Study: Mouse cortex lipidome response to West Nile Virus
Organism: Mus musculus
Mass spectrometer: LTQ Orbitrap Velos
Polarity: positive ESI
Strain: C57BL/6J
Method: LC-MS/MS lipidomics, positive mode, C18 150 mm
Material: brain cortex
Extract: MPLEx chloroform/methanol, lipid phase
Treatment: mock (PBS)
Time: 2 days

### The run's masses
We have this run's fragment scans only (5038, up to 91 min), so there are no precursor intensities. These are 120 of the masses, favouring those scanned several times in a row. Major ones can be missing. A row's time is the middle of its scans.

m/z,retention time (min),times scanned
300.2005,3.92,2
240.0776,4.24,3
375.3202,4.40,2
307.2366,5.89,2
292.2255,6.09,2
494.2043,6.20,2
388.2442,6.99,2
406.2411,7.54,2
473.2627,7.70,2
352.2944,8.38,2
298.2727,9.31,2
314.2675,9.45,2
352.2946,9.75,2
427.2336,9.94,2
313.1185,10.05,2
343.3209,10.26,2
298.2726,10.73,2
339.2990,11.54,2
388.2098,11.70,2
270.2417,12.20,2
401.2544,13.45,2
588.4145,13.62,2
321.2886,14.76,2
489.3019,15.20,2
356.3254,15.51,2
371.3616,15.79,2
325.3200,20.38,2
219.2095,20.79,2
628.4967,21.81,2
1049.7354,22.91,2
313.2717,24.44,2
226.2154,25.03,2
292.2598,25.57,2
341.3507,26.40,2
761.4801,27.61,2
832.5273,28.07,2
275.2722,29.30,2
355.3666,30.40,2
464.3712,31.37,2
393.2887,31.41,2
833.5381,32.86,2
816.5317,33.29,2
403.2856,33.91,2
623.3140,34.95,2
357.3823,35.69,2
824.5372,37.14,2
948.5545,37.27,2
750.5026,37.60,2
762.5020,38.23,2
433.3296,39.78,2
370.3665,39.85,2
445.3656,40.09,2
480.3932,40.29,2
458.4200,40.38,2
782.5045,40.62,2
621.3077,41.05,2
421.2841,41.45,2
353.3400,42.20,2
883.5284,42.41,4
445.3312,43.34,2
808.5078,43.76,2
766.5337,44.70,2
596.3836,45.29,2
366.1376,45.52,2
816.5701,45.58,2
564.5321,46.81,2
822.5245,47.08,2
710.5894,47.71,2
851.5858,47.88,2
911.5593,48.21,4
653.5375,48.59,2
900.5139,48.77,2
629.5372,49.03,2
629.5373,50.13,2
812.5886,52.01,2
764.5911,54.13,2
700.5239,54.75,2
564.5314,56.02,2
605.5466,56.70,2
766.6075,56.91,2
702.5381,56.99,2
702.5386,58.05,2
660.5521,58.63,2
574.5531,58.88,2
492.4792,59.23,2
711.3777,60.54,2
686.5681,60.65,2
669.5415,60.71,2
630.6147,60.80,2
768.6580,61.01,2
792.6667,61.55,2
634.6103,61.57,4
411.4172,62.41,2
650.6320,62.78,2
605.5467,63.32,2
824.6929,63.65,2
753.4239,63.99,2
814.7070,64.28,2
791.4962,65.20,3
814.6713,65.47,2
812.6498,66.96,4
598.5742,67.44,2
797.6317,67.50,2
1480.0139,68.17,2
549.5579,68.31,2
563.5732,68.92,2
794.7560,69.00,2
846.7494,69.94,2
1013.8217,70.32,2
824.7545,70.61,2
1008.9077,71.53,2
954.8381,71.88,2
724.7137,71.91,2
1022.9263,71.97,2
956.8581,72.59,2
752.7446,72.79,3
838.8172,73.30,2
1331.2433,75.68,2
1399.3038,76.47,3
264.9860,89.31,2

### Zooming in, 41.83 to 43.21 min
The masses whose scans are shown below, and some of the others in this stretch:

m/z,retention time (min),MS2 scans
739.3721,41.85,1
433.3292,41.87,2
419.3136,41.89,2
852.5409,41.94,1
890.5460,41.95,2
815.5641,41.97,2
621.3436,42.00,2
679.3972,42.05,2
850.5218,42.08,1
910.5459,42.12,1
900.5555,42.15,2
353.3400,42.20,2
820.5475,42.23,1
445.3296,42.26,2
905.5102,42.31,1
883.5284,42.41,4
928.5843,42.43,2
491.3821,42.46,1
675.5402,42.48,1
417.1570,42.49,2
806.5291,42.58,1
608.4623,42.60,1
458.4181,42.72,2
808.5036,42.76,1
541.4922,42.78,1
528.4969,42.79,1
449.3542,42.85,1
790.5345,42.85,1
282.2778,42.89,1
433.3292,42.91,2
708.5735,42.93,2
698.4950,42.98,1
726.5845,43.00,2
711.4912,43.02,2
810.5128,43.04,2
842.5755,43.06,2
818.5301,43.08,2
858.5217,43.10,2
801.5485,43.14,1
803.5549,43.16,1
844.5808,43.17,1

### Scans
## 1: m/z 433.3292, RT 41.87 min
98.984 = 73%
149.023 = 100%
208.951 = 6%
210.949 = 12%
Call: Tentative composition C27H45O4+. Confidence 0.58.
Peak formulas, by exact mass: 149.023 C8H5O3+
Structure candidates for C27H44O4 [M+H]+, most likely first: 2-O-decyl 1-O-nonyl benzene-1,2-dicarboxylate, CCCCCCCCCCOC(=O)c1ccccc1C(=O)OCCCCCCCCC, p=0.16; not listed, p=0.84

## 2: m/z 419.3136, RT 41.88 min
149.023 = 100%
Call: Likely formula C26H42O4 ([M+H]+, ion C26H43O4+). Confidence 0.76. Likely class: Benzene and substituted derivatives.
Peak formulas, by exact mass: 149.023 C8H5O3+

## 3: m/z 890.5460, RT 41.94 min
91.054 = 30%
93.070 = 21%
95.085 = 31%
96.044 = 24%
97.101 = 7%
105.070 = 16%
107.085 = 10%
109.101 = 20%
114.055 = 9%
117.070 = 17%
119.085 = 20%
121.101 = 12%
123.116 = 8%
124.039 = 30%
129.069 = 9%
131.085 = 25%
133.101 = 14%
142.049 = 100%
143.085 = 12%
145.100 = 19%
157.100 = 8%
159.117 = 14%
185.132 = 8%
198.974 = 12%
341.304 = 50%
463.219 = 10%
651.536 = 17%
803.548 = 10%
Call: Small ions: 159.117 C12H15+, 157.100 C12H13+, 145.100 C11H13+, 143.085 C11H11+, 142.049 C6H8NO3+, 133.101 C10H13+, 131.085 C10H11+, 129.069 C10H9+, 123.116 C9H15+, 121.101 C9H13+, 119.085 C9H11+, 117.070 C9H9+, 114.055 C5H8NO2+, 109.101 C8H13+, 107.085 C8H11+, 105.070 C8H9+, 97.101 C7H13+, 96.044 C5H6NO+, 95.085 C7H11+, 93.070 C7H9+, 91.054 C7H7+. Often a marker: 91.054 (benzyl or tropylium); isomers are possible.

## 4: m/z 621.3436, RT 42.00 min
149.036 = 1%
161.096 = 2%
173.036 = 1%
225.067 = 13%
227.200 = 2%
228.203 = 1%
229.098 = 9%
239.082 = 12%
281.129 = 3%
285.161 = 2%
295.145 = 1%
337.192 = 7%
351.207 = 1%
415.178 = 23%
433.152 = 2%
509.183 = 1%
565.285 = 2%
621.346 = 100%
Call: Candidate ion formulas, none certain: C34H55O6P2+, score 0.51. The first would be C34H54O6P2 as [M+H]+. Assuming C34H55O6P2+: fragment formulas: 565.285 C30H47O6P2+, 415.178 C20H33O5P2+, 351.207 C20H32O3P+, 337.192 C19H30O3P+, 295.145 C16H24O3P+, 285.161 C15H26O3P+, 281.129 C15H22O3P+, 239.082 C12H16O3P+, 229.098 C11H18O3P+, 227.200 C14H27O2+, 225.067 C11H14O3P+, 173.036 C7H10O3P+, 161.096 C11H13O+, 149.036 C5H10O3P+.

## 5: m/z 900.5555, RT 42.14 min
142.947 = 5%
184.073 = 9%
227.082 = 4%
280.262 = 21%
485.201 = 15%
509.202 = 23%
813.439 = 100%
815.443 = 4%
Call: Tentative composition C47H83NO13P+. Another ion of the same compound would help confirm this.

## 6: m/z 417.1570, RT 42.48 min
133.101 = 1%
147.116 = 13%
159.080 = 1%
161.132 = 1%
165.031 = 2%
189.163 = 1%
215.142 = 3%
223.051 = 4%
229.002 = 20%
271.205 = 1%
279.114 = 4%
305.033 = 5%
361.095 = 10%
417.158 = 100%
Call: Tentatively CC(C)(C)c1ccc(OP2OCC3(COP(O)OC3)CO2)c(C(C)(C)C)c1 or a related isomer (C19H30O6P2, [M+H]+). Confidence 0.51.
Peak formulas, by exact mass: 133.101 C10H13+; 147.116 C11H15+; 159.080 C11H11O+; 161.132 C12H17+; 189.163 C14H21+; 215.142 C15H19O+; 223.051 C11H12O3P+; 229.002 C5H11O6P2+; 279.114 C15H20O3P+; 305.033 C11H15O6P2+; 361.095 C15H23O6P2+ (C4H8 lost); 417.158 C19H31O6P2+ precursor
Structure candidates for C19H30O6P2 [M+H]+, most likely first: CC(C)(C)c1ccc(OP2OCC3(COP(O)OC3)CO2)c(C(C)(C)C)c1, p=0.35; not listed, p=0.65

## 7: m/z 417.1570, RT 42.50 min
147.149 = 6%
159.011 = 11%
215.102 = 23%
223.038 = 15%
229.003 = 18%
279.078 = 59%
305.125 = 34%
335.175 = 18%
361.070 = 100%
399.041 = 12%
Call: Tentative composition C19H31O6P2+. A better scan would help confirm this.

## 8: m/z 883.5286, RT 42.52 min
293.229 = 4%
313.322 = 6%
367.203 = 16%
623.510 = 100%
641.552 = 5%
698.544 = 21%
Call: Likely formula C47H79O13P ([M+H]+, ion C47H80O13P+). Confidence 0.71.
Peak formulas, by exact mass: 623.510 C34H71O9+; 698.544 C44H74O6+•

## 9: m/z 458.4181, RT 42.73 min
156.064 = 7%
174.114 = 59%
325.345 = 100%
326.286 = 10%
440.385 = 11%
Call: Tentative composition C27H56NO4+. Confidence 0.71.
Peak formulas, by exact mass: 325.345 C22H45O+

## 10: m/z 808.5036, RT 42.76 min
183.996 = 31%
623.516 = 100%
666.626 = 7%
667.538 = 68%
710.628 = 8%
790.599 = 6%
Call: Tentative composition C44H75NO10P+. Confidence 0.85. Likely class: Glycerophospholipids. A better scan would help confirm this.
Peak formulas, by exact mass: 623.516 C38H72O4P+

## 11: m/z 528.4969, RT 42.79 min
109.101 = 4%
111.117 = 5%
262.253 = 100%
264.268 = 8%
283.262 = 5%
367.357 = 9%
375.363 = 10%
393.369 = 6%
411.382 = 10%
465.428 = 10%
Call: Tentative composition C32H66NO4+. Confidence 0.50.
Peak formulas, by exact mass: 109.101 C8H13+; 111.117 C8H15+; 262.253 C18H32N+; 264.268 C18H34N+; 283.262 C18H35O2+; 367.357 C24H47O2+; 411.382 C26H51O3+; 465.428 C30H57O3+

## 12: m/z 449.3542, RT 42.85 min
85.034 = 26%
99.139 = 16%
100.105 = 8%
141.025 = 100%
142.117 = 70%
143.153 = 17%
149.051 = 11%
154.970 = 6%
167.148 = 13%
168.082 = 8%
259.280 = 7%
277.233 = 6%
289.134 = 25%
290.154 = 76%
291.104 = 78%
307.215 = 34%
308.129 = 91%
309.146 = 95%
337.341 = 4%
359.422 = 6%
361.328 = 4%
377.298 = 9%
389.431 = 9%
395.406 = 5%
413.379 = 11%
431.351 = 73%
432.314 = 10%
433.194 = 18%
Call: Neutral losses: HCl to 413.379. Small ions: 143.153 C8H19N2+.

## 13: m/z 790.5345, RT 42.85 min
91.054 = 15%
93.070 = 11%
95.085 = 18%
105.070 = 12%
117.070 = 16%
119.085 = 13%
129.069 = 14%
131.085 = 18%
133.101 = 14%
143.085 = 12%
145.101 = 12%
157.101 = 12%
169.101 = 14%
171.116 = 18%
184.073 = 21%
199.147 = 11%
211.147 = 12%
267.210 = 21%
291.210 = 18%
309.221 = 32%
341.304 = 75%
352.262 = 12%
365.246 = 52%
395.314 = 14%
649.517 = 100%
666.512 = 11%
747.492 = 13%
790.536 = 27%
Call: Tentative composition C45H77NO8P+. Confidence 0.86.
Peak formulas, by exact mass: 91.054 C7H7+; 93.070 C7H9+; 95.085 C7H11+; 105.070 C8H9+; 117.070 C9H9+; 119.085 C9H11+; 129.069 C10H9+; 131.085 C10H11+; 133.101 C10H13+; 143.085 C11H11+; 145.101 C11H13+; 157.101 C12H13+; 169.101 C13H13+; 171.116 C13H15+; 184.073 C5H15NO4P+; 199.147 C15H19+; 211.147 C16H19+; 267.210 C20H27+; 291.210 C22H27+; 309.221 C22H29O+; 341.304 C21H41O3+; 352.262 C24H34NO+; 365.246 C25H33O2+; 395.314 C24H43O4+; 649.517 C43H69O4+; 666.512 C43H71O3P+•; 747.492 C43H72O8P+ (C2H5N lost); 790.536 C45H77NO8P+ precursor

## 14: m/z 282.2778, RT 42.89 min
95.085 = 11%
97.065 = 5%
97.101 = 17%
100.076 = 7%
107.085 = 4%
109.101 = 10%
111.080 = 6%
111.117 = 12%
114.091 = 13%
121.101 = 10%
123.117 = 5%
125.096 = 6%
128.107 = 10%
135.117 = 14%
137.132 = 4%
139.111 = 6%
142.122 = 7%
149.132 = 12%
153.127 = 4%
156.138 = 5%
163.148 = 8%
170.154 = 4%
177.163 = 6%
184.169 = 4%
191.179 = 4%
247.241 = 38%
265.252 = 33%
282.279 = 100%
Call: A weak lead: FA 18:1 amide, C18H35NO, [M+H]+. Confidence 0.51.
Peak formulas, by exact mass: 95.085 C7H11+; 97.065 C6H9O+; 97.101 C7H13+; 100.076 C5H10NO+; 107.085 C8H11+; 109.101 C8H13+; 111.080 C7H11O+; 111.117 C8H15+; 114.091 C6H12NO+; 121.101 C9H13+; 123.117 C9H15+; 125.096 C8H13O+; 128.107 C7H14NO+; 135.117 C10H15+; 137.132 C10H17+; 139.111 C9H15O+; 142.122 C8H16NO+; 149.132 C11H17+; 153.127 C10H17O+; 156.138 C9H18NO+; 170.154 C10H20NO+; 184.169 C11H22NO+ (C7H14 lost); 247.241 C18H31+ (H2O + NH3 lost); 265.252 C18H33O+ (NH3 lost); 282.279 C18H36NO+ precursor

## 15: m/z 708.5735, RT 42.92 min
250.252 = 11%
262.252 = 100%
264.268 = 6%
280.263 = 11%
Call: Likely the lipid HexCer 36:2;O2 (C42H79NO8, [M+H-H2O]+). Confidence 0.76.
Peak formulas, by exact mass: 250.252 C17H32N+; 262.252 C18H32N+; 264.268 C18H34N+; 280.263 C18H34NO+

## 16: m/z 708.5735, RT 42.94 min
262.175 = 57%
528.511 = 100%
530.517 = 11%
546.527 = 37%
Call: Tentative composition C42H78NO7+. A better scan would help confirm this.

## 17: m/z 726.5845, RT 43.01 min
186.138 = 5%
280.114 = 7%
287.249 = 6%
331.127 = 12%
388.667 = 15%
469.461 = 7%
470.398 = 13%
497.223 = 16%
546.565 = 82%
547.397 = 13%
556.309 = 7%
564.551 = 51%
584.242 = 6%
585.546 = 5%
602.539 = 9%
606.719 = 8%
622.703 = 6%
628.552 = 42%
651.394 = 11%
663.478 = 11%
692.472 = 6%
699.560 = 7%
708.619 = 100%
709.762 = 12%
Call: The ion is C42H80NO8+. A better scan would help confirm this.

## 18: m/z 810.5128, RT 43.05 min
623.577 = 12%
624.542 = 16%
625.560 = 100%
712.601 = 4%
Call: Tentative composition C44H75NO10P+. The selected precursor is its M+2 isotope peak.

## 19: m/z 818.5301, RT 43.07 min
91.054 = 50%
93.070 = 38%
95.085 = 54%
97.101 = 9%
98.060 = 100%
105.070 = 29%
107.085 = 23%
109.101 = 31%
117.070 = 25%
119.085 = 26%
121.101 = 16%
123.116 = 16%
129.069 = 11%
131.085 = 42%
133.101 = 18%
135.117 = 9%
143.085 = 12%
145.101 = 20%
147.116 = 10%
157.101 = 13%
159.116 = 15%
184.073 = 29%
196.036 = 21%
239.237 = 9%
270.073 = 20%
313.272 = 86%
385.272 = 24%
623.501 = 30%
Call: Small ions: 159.116 C12H15+, 157.101 C12H13+, 147.116 C11H15+, 145.101 C11H13+, 143.085 C11H11+, 135.117 C10H15+, 133.101 C10H13+, 131.085 C10H11+, 129.069 C10H9+, 123.116 C9H15+, 121.101 C9H13+, 119.085 C9H11+, 117.070 C9H9+, 109.101 C8H13+, 107.085 C8H11+, 105.070 C8H9+, 98.060 C5H8NO+, 97.101 C7H13+, 95.085 C7H11+, 93.070 C7H9+, 91.054 C7H7+. Often a marker: 91.054 (benzyl or tropylium); isomers are possible.

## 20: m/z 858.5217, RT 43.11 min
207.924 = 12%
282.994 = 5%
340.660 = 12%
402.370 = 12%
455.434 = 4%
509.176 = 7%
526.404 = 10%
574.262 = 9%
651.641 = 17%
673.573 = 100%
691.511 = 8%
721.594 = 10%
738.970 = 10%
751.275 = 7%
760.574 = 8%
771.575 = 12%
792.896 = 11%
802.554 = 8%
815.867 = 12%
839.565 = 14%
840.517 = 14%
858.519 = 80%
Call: The ion is C46H78NNaO10P+. A better scan would help confirm this.

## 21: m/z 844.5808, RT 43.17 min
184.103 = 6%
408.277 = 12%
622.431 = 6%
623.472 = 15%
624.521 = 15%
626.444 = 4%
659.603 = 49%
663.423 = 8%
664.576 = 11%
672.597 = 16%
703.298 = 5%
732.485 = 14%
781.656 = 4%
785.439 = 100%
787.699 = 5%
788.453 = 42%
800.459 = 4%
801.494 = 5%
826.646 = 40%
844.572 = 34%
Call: Tentative composition C49H83NO8P+. A better scan would help confirm this. Much of the strong signal is not assigned to this ion.

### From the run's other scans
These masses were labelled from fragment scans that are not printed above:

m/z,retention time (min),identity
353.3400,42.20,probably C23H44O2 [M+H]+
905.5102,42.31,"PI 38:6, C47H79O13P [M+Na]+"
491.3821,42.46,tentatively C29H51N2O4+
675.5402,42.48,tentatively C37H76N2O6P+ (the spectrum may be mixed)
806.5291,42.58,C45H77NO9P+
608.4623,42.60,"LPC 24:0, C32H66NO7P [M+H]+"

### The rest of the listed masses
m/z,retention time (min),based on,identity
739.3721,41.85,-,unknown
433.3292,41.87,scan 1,tentatively C27H45O4+
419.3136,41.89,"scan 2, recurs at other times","probably C26H42O4 [M+H]+ (perhaps background, or a peak's tail)"
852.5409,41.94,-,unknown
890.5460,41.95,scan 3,unknown
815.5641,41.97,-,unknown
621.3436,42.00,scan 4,unknown
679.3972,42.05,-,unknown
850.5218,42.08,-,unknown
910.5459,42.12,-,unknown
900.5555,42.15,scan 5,tentatively C47H83NO13P+
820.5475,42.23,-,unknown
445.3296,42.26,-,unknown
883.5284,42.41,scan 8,probably C47H79O13P [M+H]+
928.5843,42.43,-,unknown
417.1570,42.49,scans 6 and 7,"tentatively CC(C)(C)c1ccc(OP2OCC3(COP(O)OC3)CO2)c(C(C)(C)C)c1 or an isomer, C19H30O6P2 [M+H]+, usually a lab contaminant"
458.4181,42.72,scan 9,tentatively C27H56NO4+
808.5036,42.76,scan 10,tentatively C44H75NO10P+
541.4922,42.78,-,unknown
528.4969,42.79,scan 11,tentatively C32H66NO4+
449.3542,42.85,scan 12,unknown
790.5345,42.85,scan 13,tentatively C45H77NO8P+
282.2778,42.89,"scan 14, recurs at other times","tentatively FA 18:1 amide, C18H35NO [M+H]+, usually a lab contaminant (perhaps background, or a peak's tail)"
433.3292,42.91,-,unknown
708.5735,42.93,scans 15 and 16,"likely HexCer 36:2;O2, C42H79NO8 [M+H-H2O]+"
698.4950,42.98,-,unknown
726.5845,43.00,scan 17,probably C42H80NO8+
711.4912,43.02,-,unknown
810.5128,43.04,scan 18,perhaps an isotope peak of C44H75NO10P+
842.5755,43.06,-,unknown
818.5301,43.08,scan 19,unknown
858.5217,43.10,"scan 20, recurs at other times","probably C46H78NNaO10P+ (perhaps background, or a peak's tail)"
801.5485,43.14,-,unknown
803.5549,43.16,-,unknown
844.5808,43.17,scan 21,tentatively C49H83NO8P+ (the spectrum may be mixed)